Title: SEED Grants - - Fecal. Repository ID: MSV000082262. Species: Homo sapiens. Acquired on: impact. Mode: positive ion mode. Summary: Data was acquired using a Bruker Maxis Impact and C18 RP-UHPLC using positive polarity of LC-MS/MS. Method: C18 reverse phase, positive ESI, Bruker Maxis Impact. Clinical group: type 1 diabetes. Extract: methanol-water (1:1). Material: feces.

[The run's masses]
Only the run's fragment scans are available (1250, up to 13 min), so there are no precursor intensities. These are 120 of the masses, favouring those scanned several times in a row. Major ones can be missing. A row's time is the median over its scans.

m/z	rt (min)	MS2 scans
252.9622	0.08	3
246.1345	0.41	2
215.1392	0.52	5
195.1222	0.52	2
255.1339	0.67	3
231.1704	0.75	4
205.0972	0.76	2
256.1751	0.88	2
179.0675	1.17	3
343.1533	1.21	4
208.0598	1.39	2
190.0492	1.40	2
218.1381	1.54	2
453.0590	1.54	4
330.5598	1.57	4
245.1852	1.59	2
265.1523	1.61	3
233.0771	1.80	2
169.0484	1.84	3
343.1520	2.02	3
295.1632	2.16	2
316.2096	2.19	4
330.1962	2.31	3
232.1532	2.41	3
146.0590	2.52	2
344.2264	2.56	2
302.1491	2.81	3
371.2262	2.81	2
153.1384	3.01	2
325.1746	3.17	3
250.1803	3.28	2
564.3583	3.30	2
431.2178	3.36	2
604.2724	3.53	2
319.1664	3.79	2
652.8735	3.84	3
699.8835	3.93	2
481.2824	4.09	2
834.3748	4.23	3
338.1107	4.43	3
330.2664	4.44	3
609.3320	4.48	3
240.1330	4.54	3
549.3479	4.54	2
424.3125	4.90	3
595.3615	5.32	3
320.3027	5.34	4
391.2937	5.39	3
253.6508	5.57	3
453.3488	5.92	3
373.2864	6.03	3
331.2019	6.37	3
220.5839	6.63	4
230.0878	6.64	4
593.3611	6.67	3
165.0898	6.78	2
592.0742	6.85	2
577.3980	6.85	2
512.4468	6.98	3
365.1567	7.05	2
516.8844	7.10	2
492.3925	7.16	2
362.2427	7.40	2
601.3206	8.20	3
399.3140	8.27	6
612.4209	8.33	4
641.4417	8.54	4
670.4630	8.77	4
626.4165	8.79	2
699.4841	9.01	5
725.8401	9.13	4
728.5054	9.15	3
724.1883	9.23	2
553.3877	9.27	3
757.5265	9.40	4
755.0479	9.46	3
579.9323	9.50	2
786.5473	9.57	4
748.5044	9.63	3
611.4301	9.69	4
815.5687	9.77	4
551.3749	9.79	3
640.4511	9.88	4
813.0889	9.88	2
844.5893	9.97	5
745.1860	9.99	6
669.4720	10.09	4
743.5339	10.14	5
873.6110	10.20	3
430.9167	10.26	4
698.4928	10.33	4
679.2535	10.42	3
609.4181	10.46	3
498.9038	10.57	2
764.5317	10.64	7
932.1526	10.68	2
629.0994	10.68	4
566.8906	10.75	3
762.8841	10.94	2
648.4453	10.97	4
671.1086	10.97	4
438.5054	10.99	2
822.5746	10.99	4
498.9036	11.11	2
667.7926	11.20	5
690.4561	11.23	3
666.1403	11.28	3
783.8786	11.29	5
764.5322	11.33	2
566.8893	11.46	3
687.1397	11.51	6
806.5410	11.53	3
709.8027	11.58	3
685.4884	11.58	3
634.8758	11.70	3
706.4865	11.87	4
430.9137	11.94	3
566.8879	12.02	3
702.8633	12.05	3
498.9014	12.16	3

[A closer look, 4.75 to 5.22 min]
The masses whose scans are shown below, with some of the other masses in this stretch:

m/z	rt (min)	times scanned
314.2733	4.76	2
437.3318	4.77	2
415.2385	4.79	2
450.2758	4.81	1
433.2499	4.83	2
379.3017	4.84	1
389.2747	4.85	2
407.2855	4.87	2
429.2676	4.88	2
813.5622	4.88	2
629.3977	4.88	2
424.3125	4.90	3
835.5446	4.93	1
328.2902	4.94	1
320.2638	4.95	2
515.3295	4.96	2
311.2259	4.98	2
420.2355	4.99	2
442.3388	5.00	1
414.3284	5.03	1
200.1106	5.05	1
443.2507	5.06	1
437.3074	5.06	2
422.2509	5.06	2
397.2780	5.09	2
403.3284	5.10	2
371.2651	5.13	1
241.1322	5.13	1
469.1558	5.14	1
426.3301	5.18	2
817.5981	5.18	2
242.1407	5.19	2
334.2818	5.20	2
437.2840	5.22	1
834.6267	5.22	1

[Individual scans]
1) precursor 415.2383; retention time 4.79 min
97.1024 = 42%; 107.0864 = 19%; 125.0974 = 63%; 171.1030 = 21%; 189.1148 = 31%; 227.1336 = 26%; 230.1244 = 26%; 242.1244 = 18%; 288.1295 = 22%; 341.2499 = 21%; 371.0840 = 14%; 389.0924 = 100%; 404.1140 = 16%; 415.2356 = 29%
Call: Ion formula probably C21H35O8+. A better scan would help confirm this. Some main peaks are unassigned, so the spectrum may be mixed.

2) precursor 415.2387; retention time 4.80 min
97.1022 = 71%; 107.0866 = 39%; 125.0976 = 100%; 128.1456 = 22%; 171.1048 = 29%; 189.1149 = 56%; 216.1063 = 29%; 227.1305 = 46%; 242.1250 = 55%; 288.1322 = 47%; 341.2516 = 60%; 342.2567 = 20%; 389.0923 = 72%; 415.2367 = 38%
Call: Ion formula probably C21H35O8+. A better scan would help confirm this. Some main peaks are unassigned, so the spectrum may be mixed.

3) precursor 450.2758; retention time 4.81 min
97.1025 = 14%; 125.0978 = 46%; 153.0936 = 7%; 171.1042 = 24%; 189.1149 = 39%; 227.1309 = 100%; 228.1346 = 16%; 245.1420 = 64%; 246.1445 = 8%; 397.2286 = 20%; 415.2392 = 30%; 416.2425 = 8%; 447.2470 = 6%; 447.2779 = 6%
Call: Composition C21H40NO9+; not identified further. (p = 1.00). Likely class: Glycerolipids.
Assigned peaks:
- m/z 125.0978 C8H13O+
- m/z 97.1025 C7H13+

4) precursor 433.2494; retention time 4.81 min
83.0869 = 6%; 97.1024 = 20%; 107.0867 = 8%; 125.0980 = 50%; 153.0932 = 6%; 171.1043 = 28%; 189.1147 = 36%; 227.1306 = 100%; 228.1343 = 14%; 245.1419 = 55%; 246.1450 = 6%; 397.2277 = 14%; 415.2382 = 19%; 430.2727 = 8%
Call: Ion formula probably C21H37O9+. A better scan would help confirm this. Some main peaks are unassigned, so the spectrum may be mixed.

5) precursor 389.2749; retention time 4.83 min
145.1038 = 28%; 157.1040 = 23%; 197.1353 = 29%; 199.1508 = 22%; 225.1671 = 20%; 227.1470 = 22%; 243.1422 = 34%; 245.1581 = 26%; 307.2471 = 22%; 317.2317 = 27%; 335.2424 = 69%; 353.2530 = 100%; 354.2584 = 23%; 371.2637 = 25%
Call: Tentative formulas, best first: C21H41O4S+ 0.16. Precursor loses H2O to 371.2637, 2 H2O to 353.2530, 3 H2O to 335.2424.

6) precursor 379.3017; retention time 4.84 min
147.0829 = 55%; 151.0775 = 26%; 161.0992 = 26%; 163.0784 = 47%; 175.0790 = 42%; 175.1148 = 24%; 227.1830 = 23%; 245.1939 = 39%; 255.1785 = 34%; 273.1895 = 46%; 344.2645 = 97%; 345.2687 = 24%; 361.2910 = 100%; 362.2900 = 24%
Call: Ion formula probably C22H39N2O3+. Some main peaks are unassigned, so the spectrum may be mixed.

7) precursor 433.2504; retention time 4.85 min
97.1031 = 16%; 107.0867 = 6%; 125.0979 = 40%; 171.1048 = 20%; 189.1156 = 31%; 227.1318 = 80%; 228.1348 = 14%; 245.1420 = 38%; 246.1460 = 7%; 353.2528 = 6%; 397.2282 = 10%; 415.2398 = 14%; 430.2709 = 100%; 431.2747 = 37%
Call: Precursor loses H2O to 415.2398. Fragments with one fitting formula: 107.0867 C8H11+.

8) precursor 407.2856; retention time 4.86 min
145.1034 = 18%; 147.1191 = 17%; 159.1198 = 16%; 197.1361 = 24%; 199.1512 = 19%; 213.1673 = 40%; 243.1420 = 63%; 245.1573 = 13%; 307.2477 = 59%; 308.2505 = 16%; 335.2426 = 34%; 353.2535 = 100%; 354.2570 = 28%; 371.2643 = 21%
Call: Precursor loses 2 H2O to 371.2643, 3 H2O to 353.2535.

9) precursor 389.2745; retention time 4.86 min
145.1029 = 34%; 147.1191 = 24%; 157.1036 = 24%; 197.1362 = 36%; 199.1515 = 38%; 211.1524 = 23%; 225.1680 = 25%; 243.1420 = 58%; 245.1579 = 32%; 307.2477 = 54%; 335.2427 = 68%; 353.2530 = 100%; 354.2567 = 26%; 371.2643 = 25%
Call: Tentative formulas, best first: C21H41O4S+ 0.19. Precursor loses H2O to 371.2643, 2 H2O to 353.2530, 3 H2O to 335.2427.

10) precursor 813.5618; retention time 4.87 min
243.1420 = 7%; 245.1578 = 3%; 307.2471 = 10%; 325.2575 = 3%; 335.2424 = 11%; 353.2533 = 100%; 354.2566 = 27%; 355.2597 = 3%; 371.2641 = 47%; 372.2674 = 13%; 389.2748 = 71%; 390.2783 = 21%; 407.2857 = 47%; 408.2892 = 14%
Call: Composition C48H77O10+; not identified further.

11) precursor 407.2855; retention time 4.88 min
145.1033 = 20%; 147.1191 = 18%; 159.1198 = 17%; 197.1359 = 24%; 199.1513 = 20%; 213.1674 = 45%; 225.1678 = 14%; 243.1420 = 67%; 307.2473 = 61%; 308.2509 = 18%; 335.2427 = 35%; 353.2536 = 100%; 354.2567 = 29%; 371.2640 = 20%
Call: Precursor loses 2 H2O to 371.2640, 3 H2O to 353.2536.

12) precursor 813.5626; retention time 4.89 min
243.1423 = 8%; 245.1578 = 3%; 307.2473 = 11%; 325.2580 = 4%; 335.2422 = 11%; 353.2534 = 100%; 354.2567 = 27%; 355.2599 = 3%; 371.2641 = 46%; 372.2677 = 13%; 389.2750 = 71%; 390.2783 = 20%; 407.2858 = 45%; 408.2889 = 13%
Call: Composition C48H77O10+; not identified further.

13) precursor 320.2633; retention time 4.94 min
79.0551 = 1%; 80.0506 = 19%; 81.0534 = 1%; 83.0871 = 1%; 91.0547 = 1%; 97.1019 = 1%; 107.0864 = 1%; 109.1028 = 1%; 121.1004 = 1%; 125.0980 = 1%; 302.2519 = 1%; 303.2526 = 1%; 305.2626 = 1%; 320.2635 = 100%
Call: Fragments with one fitting formula: 107.0864 C8H11+, 97.1019 C7H13+, 83.0871 C6H11+, 80.0506 C5H6N+.

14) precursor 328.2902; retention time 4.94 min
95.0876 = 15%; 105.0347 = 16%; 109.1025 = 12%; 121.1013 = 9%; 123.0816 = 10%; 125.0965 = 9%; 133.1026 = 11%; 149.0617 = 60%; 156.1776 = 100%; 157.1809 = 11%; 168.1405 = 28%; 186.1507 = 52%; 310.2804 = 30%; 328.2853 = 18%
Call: Precursor loses H2O to 310.2804. Fragments with one fitting formula: 109.1025 C8H13+.

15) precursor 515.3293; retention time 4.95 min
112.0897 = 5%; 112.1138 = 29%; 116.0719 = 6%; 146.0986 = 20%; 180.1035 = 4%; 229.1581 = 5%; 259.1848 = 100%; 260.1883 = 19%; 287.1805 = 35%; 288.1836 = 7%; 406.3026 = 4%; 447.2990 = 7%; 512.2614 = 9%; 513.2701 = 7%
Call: Ion C28H43N4O5+, likely [M+H]+ of C28H42N4O5; structure open. Some main peaks are unassigned, so the spectrum may be mixed.

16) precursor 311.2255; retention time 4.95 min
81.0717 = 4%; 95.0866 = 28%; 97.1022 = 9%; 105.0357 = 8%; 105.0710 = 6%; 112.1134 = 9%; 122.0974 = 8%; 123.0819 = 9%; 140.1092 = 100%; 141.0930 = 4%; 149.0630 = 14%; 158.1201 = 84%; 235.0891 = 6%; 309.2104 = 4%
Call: Ion formula probably C18H31O4+. A better scan would help confirm this. Some main peaks are unassigned, so the spectrum may be mixed.

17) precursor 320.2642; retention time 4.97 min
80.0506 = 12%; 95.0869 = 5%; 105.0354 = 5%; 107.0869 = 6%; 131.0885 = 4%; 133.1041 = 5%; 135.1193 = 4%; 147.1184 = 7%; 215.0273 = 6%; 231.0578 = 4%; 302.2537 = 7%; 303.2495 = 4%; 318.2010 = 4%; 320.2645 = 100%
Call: Precursor loses H2O to 302.2537. Fragments with one fitting formula: 107.0869 C8H11+, 95.0869 C7H11+, 80.0506 C5H6N+.

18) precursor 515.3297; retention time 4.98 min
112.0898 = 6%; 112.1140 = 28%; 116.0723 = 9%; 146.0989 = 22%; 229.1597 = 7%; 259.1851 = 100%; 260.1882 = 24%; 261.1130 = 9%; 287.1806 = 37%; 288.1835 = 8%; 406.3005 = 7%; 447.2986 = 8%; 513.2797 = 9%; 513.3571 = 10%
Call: Ion formula probably C28H43N4O5+. A better scan would help confirm this. Some main peaks are unassigned, so the spectrum may be mixed.

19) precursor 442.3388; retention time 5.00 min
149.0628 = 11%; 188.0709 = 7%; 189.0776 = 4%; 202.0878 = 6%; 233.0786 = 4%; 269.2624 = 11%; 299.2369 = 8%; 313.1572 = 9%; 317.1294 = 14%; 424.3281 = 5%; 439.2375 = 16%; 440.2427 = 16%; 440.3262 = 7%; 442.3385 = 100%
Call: Precursor loses H2O to 424.3281.

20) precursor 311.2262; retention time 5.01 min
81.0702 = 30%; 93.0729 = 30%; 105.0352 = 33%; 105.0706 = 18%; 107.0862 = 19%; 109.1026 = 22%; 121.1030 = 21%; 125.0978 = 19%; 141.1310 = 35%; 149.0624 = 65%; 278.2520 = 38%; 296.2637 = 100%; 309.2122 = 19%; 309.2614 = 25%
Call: Ion formula probably C18H31O4+. A better scan would help confirm this. Some main peaks are unassigned, so the spectrum may be mixed.

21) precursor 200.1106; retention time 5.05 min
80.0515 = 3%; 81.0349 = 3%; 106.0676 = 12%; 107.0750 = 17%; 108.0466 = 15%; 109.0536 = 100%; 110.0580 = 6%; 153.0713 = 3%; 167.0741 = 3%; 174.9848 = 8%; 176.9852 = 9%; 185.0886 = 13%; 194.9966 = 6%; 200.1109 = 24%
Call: Tentative formulas, best first: C10H18NOS+ 0.55. Under C10H18NOS+: fragments: 108.0466 C3H10NOS+, 106.0676 C4H12NS+.

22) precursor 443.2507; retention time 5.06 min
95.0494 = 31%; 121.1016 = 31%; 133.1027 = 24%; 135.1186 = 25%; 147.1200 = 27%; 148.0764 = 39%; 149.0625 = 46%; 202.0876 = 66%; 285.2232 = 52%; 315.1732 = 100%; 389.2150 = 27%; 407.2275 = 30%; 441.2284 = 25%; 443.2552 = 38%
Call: Precursor loses 2 H2O to 407.2275, 3 H2O to 389.2150. Fragments with one fitting formula: 121.1016 C9H13+.

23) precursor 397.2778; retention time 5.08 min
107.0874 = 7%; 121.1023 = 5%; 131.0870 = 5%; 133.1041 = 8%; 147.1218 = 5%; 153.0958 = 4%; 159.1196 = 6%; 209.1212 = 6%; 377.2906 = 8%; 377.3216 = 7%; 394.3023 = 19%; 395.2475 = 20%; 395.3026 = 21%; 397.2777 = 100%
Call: Fragments with one fitting formula: 121.1023 C9H13+.

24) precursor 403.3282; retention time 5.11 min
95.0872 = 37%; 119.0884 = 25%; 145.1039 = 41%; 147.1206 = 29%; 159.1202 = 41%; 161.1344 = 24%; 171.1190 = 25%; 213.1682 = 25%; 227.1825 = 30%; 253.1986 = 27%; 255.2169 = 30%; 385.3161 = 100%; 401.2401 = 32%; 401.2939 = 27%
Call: Precursor loses H2O to 385.3161. Fragments with one fitting formula: 95.0872 C7H11+.

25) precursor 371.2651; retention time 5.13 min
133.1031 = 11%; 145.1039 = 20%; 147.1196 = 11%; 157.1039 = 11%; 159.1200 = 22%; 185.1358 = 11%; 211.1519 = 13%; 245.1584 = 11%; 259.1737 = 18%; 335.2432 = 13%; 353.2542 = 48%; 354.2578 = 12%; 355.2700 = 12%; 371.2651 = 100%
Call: Tentative formulas, best first: C21H39O3S+ 0.08. Precursor loses H2O to 353.2542, 2 H2O to 335.2432.

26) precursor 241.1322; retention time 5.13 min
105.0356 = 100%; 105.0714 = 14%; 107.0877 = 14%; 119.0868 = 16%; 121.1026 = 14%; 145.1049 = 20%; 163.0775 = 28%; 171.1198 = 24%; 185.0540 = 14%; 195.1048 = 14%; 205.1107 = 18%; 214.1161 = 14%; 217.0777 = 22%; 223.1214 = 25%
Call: Precursor loses H2O to 223.1214, 2 H2O to 205.1107. Fragments with one fitting formula: 121.1026 C9H13+.

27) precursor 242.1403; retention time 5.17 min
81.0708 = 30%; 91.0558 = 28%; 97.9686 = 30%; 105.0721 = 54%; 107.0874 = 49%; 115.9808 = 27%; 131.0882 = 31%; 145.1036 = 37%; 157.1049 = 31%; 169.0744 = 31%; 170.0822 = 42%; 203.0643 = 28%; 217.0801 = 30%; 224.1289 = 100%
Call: Precursor loses H2O to 224.1289. Fragments with one fitting formula: 81.0708 C6H9+.

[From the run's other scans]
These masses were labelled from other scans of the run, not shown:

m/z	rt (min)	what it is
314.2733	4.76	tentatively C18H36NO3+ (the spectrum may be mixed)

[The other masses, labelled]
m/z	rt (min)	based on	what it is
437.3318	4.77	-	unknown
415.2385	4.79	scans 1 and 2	tentatively C21H35O8+ (the spectrum may be mixed)
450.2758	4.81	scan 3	C21H40NO9+
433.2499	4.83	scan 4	tentatively C21H37O9+ (the spectrum may be mixed)
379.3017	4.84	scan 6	tentatively C22H39N2O3+ (the spectrum may be mixed)
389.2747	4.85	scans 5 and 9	unknown
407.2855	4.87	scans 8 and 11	unknown
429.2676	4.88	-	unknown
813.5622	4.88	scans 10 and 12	probably C48H77O10+
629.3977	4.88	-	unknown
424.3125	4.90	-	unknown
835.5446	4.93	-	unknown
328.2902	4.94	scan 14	unknown
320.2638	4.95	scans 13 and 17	unknown
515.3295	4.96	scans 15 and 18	probably C28H42N4O5 [M+H]+ (the spectrum may be mixed)
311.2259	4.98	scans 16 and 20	tentatively C18H31O4+ (the spectrum may be mixed)
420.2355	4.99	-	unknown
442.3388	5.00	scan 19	unknown
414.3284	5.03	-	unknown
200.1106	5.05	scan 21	unknown
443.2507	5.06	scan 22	unknown
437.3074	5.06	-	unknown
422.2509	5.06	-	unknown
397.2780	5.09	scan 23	unknown
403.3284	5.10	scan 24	unknown
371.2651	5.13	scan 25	unknown
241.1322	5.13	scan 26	unknown
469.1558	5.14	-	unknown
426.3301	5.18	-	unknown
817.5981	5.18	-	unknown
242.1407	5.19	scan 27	unknown
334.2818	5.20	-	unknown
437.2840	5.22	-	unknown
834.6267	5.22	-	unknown